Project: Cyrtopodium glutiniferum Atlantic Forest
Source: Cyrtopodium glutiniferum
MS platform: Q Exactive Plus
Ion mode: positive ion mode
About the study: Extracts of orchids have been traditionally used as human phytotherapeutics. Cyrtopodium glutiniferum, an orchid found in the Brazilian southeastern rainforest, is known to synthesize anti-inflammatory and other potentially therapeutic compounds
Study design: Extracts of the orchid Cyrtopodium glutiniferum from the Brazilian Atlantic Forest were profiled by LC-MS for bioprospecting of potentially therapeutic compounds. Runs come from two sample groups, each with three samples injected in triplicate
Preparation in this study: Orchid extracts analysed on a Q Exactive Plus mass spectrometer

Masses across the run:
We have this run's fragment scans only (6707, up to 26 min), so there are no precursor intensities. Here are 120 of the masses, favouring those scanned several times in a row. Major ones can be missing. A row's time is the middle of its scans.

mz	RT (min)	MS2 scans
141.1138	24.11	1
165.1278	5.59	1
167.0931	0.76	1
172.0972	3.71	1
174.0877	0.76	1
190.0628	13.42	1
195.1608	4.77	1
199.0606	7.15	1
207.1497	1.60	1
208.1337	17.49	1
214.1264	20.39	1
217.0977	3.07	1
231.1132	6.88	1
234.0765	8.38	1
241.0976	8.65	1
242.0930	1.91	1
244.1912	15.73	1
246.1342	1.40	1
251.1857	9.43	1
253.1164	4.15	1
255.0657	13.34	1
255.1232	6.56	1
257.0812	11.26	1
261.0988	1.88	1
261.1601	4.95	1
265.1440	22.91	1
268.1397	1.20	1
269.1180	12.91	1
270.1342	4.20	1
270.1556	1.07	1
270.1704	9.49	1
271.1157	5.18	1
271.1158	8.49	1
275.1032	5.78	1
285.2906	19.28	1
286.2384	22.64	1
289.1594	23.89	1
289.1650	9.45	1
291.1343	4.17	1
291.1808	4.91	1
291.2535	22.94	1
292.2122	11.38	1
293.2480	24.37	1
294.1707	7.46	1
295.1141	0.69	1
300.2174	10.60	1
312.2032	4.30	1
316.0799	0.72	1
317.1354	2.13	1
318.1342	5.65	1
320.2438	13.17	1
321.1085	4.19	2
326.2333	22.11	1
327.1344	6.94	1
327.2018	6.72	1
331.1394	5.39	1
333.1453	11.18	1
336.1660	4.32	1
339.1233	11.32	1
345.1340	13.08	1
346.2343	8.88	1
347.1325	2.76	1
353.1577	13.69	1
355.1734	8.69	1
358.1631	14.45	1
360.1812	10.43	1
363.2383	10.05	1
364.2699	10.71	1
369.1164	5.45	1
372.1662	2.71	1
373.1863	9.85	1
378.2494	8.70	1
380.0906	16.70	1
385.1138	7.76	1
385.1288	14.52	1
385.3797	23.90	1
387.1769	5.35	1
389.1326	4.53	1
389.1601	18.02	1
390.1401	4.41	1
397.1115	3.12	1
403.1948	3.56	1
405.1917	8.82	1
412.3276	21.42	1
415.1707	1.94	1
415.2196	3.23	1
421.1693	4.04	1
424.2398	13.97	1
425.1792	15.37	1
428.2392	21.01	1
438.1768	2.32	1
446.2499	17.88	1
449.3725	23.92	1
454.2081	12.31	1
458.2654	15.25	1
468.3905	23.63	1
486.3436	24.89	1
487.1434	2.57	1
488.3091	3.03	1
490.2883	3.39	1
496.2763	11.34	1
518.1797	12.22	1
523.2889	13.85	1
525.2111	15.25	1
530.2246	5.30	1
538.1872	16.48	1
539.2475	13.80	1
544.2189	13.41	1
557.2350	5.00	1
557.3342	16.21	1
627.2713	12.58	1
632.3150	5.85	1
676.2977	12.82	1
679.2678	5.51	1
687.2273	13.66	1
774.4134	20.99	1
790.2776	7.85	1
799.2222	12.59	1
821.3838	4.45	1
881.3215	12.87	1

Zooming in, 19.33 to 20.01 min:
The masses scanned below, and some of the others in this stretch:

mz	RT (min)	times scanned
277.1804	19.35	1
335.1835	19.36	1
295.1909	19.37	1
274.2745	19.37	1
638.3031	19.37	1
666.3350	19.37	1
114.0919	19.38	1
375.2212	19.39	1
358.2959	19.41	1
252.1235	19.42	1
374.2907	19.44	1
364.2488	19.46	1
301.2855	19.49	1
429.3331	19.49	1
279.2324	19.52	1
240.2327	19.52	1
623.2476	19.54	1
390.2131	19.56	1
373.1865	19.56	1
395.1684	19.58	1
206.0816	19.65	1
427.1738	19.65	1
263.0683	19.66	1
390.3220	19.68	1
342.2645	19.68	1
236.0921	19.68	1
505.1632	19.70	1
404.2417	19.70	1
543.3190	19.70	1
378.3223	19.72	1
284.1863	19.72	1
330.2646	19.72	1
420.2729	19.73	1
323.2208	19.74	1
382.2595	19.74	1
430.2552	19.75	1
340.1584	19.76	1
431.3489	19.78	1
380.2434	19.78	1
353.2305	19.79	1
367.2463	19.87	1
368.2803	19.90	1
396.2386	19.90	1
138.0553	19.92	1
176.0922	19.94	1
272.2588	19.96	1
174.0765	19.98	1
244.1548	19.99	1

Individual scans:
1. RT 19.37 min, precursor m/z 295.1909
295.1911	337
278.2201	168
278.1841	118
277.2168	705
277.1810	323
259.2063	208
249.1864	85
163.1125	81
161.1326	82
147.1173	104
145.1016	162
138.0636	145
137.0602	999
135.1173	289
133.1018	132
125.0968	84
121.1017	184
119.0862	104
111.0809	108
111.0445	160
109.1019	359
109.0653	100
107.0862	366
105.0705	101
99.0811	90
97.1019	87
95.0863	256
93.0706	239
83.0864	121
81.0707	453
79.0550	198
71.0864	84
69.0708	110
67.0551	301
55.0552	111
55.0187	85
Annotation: Ion formula C17H27O4+; adduct and structure open.
Peak formulas, by exact mass: 55.0187: C3H3O+ | 55.0552: C4H7+ | 67.0551: C5H7+ | 69.0708: C5H9+ | 71.0864: C5H11+ | 79.0550: C6H7+ | 81.0707: C6H9+ | 83.0864: C6H11+ | 93.0706: C7H9+ | 95.0863: C7H11+ | 97.1019: C7H13+ | 99.0811: C6H11O+ | 105.0705: C8H9+ | 107.0862: C8H11+ | 109.0653: C7H9O+ | 109.1019: C8H13+ | 111.0445: C6H7O2+ | 111.0809: C7H11O+ | 119.0862: C9H11+ | 121.1017: C9H13+ | 125.0968: C8H13O+ | 133.1018: C10H13+ | 135.1173: C10H15+ | 137.0602: C8H9O2+ | 145.1016: C11H13+ | 147.1173: C11H15+ | 161.1326: C12H17+ | 163.1125: C11H15O+ | 249.1864: C16H25O2+ (CH2O2 lost) | 277.1810: C17H25O3+ (H2O lost) | 295.1911: precursor

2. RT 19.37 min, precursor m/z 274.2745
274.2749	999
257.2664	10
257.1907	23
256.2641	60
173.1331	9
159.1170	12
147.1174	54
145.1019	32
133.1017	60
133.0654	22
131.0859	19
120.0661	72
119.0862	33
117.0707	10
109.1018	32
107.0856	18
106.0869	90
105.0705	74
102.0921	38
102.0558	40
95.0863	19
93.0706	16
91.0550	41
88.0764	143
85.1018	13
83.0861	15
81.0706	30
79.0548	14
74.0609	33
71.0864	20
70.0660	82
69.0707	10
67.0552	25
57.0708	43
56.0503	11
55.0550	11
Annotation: Ion formula C16H36NO2+; adduct and structure open.
Peak formulas, by exact mass: 55.0550: C4H7+ | 57.0708: C4H9+ | 67.0552: C5H7+ | 69.0707: C5H9+ | 71.0864: C5H11+ | 79.0548: C6H7+ | 81.0706: C6H9+ | 83.0861: C6H11+ | 85.1018: C6H13+ | 93.0706: C7H9+ | 95.0863: C7H11+ | 107.0856: C8H11+ | 109.1018: C8H13+ | 256.2641: C16H34NO+ (H2O lost) | 274.2749: precursor

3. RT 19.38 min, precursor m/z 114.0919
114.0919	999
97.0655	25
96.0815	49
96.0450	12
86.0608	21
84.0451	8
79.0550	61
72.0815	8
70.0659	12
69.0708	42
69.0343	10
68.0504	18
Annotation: Likely formula C6H11NO ([M+H]+, ion C6H12NO+).
Peak formulas, by exact mass: 68.0504: C4H6N+ (C2H6O lost) | 69.0343: C4H5O+ (C2H7N lost) | 69.0708: C5H9+ (CH3NO lost) | 70.0659: C4H8N+ (C2H4O lost) | 72.0815: C4H10N+ (C2H2O lost) | 79.0550: C6H7+ (H2O + NH3 lost) | 84.0451: C4H6NO+ (C2H6 lost) | 86.0608: C4H8NO+ (C2H4 lost) | 96.0815: C6H10N+ (H2O lost) | 97.0655: C6H9O+ (NH3 lost) | 114.0919: precursor
Possible structures for C6H11NO [M+H]+ (probability): Caprolactam, OC1=NCCCCC1 (0.35) | not listed (0.65)

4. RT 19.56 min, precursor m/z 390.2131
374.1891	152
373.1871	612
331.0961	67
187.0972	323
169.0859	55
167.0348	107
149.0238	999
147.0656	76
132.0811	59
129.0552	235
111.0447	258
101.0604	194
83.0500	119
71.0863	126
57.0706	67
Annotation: Likely formula C18H28O8 ([M+NH4]+, ion C18H32NO8+).
Peak formulas, by exact mass: 57.0706: C4H9+ | 71.0863: C5H11+ | 83.0500: C5H7O+ | 101.0604: C5H9O2+ | 111.0447: C6H7O2+ | 129.0552: C6H9O3+ | 147.0656: C6H11O4+ | 149.0238: C8H5O3+ | 167.0348: C8H7O4+ | 187.0972: C9H15O4+ | 373.1871: C18H29O8+ (NH3 lost)

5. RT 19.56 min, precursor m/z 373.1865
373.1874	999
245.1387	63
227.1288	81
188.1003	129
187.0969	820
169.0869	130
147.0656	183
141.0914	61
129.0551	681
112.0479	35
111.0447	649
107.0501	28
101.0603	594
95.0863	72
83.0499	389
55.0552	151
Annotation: Elutes with scan 4, and together they fit one molecule, C18H28O8, as [M+NH4]+ there and [M+H]+ here. The ion is then C18H29O8+.
Peak formulas, by exact mass: 55.0552: C4H7+ | 83.0499: C5H7O+ | 95.0863: C7H11+ | 101.0603: C5H9O2+ | 111.0447: C6H7O2+ | 129.0551: C6H9O3+ | 141.0914: C8H13O2+ | 147.0656: C6H11O4+ | 169.0869: C9H13O3+ | 187.0969: C9H15O4+ | 227.1288: C12H19O4+ | 373.1874: precursor

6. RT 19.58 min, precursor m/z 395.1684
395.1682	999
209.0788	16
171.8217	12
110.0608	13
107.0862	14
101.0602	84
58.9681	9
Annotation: Appears at about the same time as scan 4, and the two masses fit one molecule, C18H28O8, as [M+NH4]+ there and [M+Na]+ here. The ion is then C18H28NaO8+.
Peak formulas, by exact mass: 101.0602: C5H9O2+ | 107.0862: C8H11+ | 209.0788: C9H14NaO4+ | 395.1682: precursor

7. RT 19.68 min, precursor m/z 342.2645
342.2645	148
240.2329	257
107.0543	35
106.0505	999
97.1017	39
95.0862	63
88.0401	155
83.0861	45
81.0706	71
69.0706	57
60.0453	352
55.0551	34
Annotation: Ion formula C19H36NO4+; adduct and structure open. Likely class: Carboxylic acids and derivatives.
Peak formulas, by exact mass: 60.0453: C2H6NO+ | 69.0706: C5H9+ | 81.0706: C6H9+ | 83.0861: C6H11+ | 88.0401: C3H6NO2+ | 95.0862: C7H11+ | 106.0505: C3H8NO3+ | 240.2329: C15H30NO+ | 342.2645: precursor

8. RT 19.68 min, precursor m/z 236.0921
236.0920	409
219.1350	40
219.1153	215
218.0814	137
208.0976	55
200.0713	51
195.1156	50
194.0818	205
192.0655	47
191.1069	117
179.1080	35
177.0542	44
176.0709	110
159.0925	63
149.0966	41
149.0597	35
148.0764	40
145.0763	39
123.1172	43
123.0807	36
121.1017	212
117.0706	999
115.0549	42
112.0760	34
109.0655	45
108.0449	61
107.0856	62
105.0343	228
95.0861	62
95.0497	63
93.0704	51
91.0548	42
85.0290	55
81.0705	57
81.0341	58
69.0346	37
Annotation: Ion formula C12H14NO4+; adduct and structure open.
Peak formulas, by exact mass: 81.0341: C5H5O+ | 81.0705: C6H9+ | 85.0290: C4H5O2+ | 91.0548: C7H7+ | 93.0704: C7H9+ | 95.0497: C6H7O+ | 95.0861: C7H11+ | 105.0343: C7H5O+ | 107.0856: C8H11+ | 108.0449: C6H6NO+ | 109.0655: C7H9O+ | 115.0549: C9H7+ | 117.0706: C9H9+ | 121.1017: C9H13+ | 148.0764: C9H10NO+ (C3H4O3 lost) | 149.0966: C10H13O+ (C2HNO3 lost) | 176.0709: C10H10NO2+ (C2H4O2 lost) | 194.0818: C10H12NO3+ (C2H2O lost) | 200.0713: C12H10NO2+ (2 H2O lost) | 208.0976: C11H14NO3+ (CO lost) | 218.0814: C12H12NO3+ (H2O lost) | 236.0920: precursor

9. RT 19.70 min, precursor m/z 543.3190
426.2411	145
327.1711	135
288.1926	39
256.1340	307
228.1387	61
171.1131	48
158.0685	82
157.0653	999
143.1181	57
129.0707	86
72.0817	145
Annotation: Likely formula C29H42N4O6 ([M+H]+, ion C29H43N4O6+).
Peak formulas, by exact mass: 72.0817: C4H10N+ | 129.0707: C10H9+ | 143.1181: C7H15N2O+ | 157.0653: C11H9O+ | 171.1131: C8H15N2O2+ | 228.1387: C15H18NO+ | 256.1340: C16H18NO2+ | 426.2411: C24H32N3O4+
Possible structures for C29H42N4O6 [M+H]+ (probability): Arthroamide, CC1NC(=O)C(C(C)C)NC(=O)CC(C=Cc2ccccc2)OC(=O)C(C(C)C)NC(=O)C(C(C)C)NC1=O (0.18) | CC(NC(=O)C(NC(=O)C=CC=Cc1ccccc1)C(C)C)C(=O)NC(C(=O)NC(C(=O)O)C(C)C)C(C)C (in silico) (0.08) | not listed (0.74)

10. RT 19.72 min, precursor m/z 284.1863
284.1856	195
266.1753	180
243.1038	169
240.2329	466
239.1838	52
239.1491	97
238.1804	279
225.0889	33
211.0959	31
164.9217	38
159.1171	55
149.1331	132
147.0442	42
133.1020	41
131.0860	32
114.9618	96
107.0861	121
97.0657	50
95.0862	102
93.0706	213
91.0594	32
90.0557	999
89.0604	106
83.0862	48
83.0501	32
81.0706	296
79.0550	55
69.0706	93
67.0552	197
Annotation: Ion formula C15H26NO4+; adduct and structure open. Likely class: Carboxylic acids and derivatives.
Peak formulas, by exact mass: 67.0552: C5H7+ | 69.0706: C5H9+ | 79.0550: C6H7+ | 81.0706: C6H9+ | 83.0862: C6H11+ | 90.0557: C3H8NO2+ | 93.0706: C7H9+ | 95.0862: C7H11+ | 97.0657: C6H9O+ | 107.0861: C8H11+ | 133.1020: C10H13+ | 147.0442: C9H7O2+ | 149.1331: C11H17+ | 159.1171: C12H15+ | 284.1856: precursor

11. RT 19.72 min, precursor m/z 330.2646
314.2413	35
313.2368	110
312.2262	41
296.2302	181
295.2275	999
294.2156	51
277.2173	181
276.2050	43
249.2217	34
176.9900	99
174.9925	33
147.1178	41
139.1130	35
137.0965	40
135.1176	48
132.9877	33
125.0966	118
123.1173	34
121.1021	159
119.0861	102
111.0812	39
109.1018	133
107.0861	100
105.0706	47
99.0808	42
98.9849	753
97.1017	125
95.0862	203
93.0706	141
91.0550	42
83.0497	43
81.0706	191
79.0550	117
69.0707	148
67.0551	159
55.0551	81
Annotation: Likely formula C18H32O4 ([M+NH4]+, ion C18H36NO4+).
Peak formulas, by exact mass: 55.0551: C4H7+ | 67.0551: C5H7+ | 69.0707: C5H9+ | 79.0550: C6H7+ | 81.0706: C6H9+ | 83.0497: C5H7O+ | 91.0550: C7H7+ | 93.0706: C7H9+ | 95.0862: C7H11+ | 97.1017: C7H13+ | 99.0808: C6H11O+ | 105.0706: C8H9+ | 107.0861: C8H11+ | 109.1018: C8H13+ | 119.0861: C9H11+ | 121.1021: C9H13+ | 125.0966: C8H13O+ | 135.1176: C10H15+ | 137.0965: C9H13O+ | 147.1178: C11H15+ | 277.2173: C18H29O2+ (2 H2O + NH3 lost) | 295.2275: C18H31O3+ (H2O + NH3 lost)

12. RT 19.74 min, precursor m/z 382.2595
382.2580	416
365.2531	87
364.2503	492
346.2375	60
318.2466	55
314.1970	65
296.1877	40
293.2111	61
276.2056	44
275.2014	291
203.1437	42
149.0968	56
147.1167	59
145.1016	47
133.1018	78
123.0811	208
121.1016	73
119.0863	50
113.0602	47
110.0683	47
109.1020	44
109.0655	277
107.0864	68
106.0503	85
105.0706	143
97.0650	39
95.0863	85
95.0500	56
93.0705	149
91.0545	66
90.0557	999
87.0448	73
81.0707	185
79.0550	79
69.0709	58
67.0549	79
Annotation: Likely formula C21H35NO5 ([M+H]+, ion C21H36NO5+).
Peak formulas, by exact mass: 67.0549: C5H7+ | 69.0709: C5H9+ | 79.0550: C6H7+ | 81.0707: C6H9+ | 87.0448: C4H7O2+ | 90.0557: C3H8NO2+ | 91.0545: C7H7+ | 93.0705: C7H9+ | 95.0500: C6H7O+ | 95.0863: C7H11+ | 105.0706: C8H9+ | 106.0503: C3H8NO3+ | 107.0864: C8H11+ | 109.0655: C7H9O+ | 109.1020: C8H13+ | 113.0602: C6H9O2+ | 119.0863: C9H11+ | 121.1016: C9H13+ | 123.0811: C8H11O+ | 133.1018: C10H13+ | 145.1016: C11H13+ | 147.1167: C11H15+ | 149.0968: C10H13O+ | 203.1437: C14H19O+ | 275.2014: C18H27O2+ | 296.1877: C16H26NO4+ (C5H10O lost) | 314.1970: C16H28NO5+ (C5H8 lost) | 364.2503: C21H34NO4+ (H2O lost) | 382.2580: precursor

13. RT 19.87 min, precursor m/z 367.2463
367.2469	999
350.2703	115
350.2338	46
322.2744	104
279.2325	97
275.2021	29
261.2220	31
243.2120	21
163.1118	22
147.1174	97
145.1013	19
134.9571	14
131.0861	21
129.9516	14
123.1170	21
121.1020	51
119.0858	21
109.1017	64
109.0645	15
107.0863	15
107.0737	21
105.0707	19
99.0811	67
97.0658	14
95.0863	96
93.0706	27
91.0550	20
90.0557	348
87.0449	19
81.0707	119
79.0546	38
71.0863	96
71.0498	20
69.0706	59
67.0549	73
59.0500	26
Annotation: Tentative composition C19H36NaO5+. The call may need more than this one scan.
Peak formulas, by exact mass: 59.0500: C3H7O+ | 67.0549: C5H7+ | 69.0706: C5H9+ | 71.0498: C4H7O+ | 71.0863: C5H11+ | 79.0546: C6H7+ | 81.0707: C6H9+ | 87.0449: C4H7O2+ | 91.0550: C7H7+ | 93.0706: C7H9+ | 95.0863: C7H11+ | 97.0658: C6H9O+ | 99.0811: C6H11O+ | 105.0707: C8H9+ | 107.0863: C8H11+ | 109.0645: C7H9O+ | 109.1017: C8H13+ | 119.0858: C9H11+ | 121.1020: C9H13+ | 123.1170: C9H15+ | 131.0861: C10H11+ | 145.1013: C11H13+ | 147.1174: C11H15+ | 163.1118: C11H15O+ | 243.2120: C18H27+ | 261.2220: C18H29O+ | 275.2021: C18H27O2+ | 279.2325: C18H31O2+ | 367.2469: precursor
Possible structures for C19H36O5 [M+Na]+ (probability): bempedoic acid, CC(C)(CCCCCC(O)CCCCCC(C)(C)C(=O)O)C(=O)O (0.19) | not listed (0.81)

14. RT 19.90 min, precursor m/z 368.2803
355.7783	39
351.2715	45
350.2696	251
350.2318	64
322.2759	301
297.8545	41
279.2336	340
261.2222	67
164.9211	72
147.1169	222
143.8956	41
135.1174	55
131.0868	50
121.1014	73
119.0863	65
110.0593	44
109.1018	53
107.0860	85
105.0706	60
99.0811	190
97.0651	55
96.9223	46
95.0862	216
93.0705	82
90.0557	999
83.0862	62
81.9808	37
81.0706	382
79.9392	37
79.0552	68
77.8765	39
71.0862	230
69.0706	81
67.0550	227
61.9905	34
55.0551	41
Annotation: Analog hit: FA 16:2 amide of alanine | [M+H]+ | delta +44.0262 | +C2H4O. Ion C21H38NO4+, neutral C21H37NO4. The link is tentative.
Peak formulas, by exact mass: 55.0551: C4H7+ | 67.0550: C5H7+ | 69.0706: C5H9+ | 79.0552: C6H7+ | 81.0706: C6H9+ | 83.0862: C6H11+ | 90.0557: C3H8NO2+ | 93.0705: C7H9+ | 95.0862: C7H11+ | 97.0651: C6H9O+ | 99.0811: C6H11O+ | 105.0706: C8H9+ | 107.0860: C8H11+ | 109.1018: C8H13+ | 119.0863: C9H11+ | 121.1014: C9H13+ | 135.1174: C10H15+ | 147.1169: C11H15+ | 261.2222: C18H29O+ | 279.2336: C18H31O2+ (C3H7NO2 lost) | 322.2759: C20H36NO2+ (CH2O2 lost)

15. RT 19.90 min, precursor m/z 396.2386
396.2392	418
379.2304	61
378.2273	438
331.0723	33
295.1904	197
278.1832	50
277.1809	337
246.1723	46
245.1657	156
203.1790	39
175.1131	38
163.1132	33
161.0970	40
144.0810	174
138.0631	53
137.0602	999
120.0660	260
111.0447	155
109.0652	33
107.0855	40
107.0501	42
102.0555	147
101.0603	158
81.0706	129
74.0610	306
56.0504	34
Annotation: Likely formula C21H33NO6 ([M+H]+, ion C21H34NO6+). Likely class: Carboxylic acids and derivatives.
Peak formulas, by exact mass: 74.0610: C3H8NO+ | 81.0706: C6H9+ | 101.0603: C5H9O2+ | 102.0555: C4H8NO2+ | 107.0501: C7H7O+ | 107.0855: C8H11+ | 111.0447: C6H7O2+ | 120.0660: C4H10NO3+ | 137.0602: C8H9O2+ | 144.0810: C10H10N+ | 246.1723: C12H24NO4+ | 277.1809: C17H25O3+ | 396.2392: precursor

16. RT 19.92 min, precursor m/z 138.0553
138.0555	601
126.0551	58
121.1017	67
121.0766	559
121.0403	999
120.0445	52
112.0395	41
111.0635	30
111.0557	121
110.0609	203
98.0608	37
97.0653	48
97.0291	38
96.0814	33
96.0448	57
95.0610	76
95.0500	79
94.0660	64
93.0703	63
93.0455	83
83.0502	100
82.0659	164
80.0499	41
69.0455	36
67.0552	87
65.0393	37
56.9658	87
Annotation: Tentative composition C7H8NO2+. Some main peaks are unassigned, so the spectrum may be mixed.

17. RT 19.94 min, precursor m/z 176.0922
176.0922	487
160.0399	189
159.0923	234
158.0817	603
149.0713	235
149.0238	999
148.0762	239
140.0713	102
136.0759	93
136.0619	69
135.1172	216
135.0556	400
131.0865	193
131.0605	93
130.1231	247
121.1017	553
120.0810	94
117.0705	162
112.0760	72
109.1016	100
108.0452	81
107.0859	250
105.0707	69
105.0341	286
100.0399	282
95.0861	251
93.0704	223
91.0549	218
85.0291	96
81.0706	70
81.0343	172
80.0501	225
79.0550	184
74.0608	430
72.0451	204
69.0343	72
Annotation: Likely formula C7H13NO4 ([M+H]+, ion C7H14NO4+).

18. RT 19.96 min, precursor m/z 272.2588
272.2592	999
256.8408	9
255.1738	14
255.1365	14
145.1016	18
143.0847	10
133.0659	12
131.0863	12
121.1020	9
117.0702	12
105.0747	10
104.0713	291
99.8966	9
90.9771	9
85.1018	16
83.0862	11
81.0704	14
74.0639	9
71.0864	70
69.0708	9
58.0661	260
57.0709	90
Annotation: Likely formula C16H33NO2 ([M+H]+, ion C16H34NO2+). Likely class: Carboxylic acids and derivatives.
Peak formulas, by exact mass: 57.0709: C4H9+ | 58.0661: C3H8N+ | 71.0864: C5H11+ | 81.0704: C6H9+ | 85.1018: C6H13+ | 104.0713: C4H10NO2+ | 272.2592: precursor
Possible structures for C16H33NO2 [M+H]+ (probability): 2-(Dodecyldimethylammonio)acetate, CCCCCCCCCCCC[N+](C)(C)CC(=O)[O-] (0.60) | not listed (0.40)

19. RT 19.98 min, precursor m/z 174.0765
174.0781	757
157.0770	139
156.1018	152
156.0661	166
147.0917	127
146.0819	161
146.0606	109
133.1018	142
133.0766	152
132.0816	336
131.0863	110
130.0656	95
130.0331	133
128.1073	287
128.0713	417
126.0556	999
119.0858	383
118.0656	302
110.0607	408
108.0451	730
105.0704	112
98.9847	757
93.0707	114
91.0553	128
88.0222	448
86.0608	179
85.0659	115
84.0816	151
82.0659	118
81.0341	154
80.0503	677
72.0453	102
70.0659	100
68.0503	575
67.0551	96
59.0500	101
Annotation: Tentative composition C7H12NO4+.
Peak formulas, by exact mass: 59.0500: C3H7O+ | 67.0551: C5H7+ | 68.0503: C4H6N+ | 70.0659: C4H8N+ | 72.0453: C3H6NO+ | 80.0503: C5H6N+ (C2H6O4 lost) | 81.0341: C5H5O+ (C2H7NO3 lost) | 82.0659: C5H8N+ (C2H4O4 lost) | 84.0816: C5H10N+ (C2H2O4 lost) | 85.0659: C5H9O+ (C2H3NO3 lost) | 86.0608: C4H8NO+ (C3H4O3 lost) | 108.0451: C6H6NO+ | 110.0607: C6H8NO+ (CH2O2 + H2O lost) | 126.0556: C6H8NO2+ (CH4O2 lost) | 128.0713: C6H10NO2+ (CH2O2 lost) | 146.0819: C6H12NO3+ (CO lost) | 156.0661: C7H10NO3+ (H2O lost) | 174.0781: precursor

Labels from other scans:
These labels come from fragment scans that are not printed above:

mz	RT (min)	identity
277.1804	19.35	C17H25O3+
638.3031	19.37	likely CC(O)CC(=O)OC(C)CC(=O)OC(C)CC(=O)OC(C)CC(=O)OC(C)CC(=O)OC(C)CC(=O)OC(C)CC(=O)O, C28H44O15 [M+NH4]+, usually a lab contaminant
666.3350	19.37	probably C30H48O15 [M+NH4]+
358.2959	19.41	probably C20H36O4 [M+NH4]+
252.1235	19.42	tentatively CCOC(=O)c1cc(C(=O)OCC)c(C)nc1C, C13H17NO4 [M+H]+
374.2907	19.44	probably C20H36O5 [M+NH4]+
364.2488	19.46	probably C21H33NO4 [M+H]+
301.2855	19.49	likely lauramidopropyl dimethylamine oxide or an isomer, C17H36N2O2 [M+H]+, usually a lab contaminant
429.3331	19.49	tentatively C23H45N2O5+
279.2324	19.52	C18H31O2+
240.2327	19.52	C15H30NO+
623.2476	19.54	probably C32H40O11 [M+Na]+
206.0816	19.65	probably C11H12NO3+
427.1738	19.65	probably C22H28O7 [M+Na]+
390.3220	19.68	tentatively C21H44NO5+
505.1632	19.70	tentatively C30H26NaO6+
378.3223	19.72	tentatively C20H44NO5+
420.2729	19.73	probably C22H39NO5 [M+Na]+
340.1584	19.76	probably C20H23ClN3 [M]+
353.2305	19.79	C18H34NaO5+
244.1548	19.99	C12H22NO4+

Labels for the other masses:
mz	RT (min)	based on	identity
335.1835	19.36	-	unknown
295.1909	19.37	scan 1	C17H27O4+
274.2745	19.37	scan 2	C16H36NO2+
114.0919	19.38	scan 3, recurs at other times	probably C6H11NO [M+H]+ (perhaps background, or a peak's tail)
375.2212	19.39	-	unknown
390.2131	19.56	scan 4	probably C18H28O8 [M+NH4]+
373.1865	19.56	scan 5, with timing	probably [M+H]+ of the molecule that gives 390.2131 (C18H28O8)
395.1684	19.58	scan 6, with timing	probably [M+Na]+ of the molecule that gives 390.2131 (C18H28O8)
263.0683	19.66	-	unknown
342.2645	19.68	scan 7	C19H36NO4+
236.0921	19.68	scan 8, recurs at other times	C12H14NO4+ (perhaps background, or a peak's tail)
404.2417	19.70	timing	probably [M+Na]+ of the molecule that gives 382.2595 (C21H35NO5)
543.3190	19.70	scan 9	probably C29H42N4O6 [M+H]+
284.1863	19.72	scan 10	C15H26NO4+
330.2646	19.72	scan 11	probably C18H32O4 [M+NH4]+
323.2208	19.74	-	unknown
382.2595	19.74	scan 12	probably C21H35NO5 [M+H]+
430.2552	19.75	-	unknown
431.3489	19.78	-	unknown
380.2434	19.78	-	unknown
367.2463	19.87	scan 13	tentatively C19H36NaO5+
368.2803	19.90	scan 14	probably C21H37NO4 [M+H]+
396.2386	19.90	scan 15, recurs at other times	probably C21H33NO6 [M+H]+ (perhaps background, or a peak's tail)
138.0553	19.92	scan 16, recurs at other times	tentatively C7H8NO2+ (the spectrum may be mixed) (perhaps background, or a peak's tail)
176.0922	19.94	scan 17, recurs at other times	probably C7H13NO4 [M+H]+ (perhaps background, or a peak's tail)
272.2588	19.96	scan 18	probably C16H33NO2 [M+H]+
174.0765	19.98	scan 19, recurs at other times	tentatively C7H12NO4+ (perhaps background, or a peak's tail)

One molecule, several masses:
- At 19.56 min, 3 masses probably come from one molecule, C18H28O8: 390.2131 [M+NH4]+, 373.1865 [M+H]+ and 395.1684 [M+Na]+.
- At 19.74 min, 2 masses probably come from one molecule, C21H35NO5: 382.2595 [M+H]+ and 404.2417 [M+Na]+.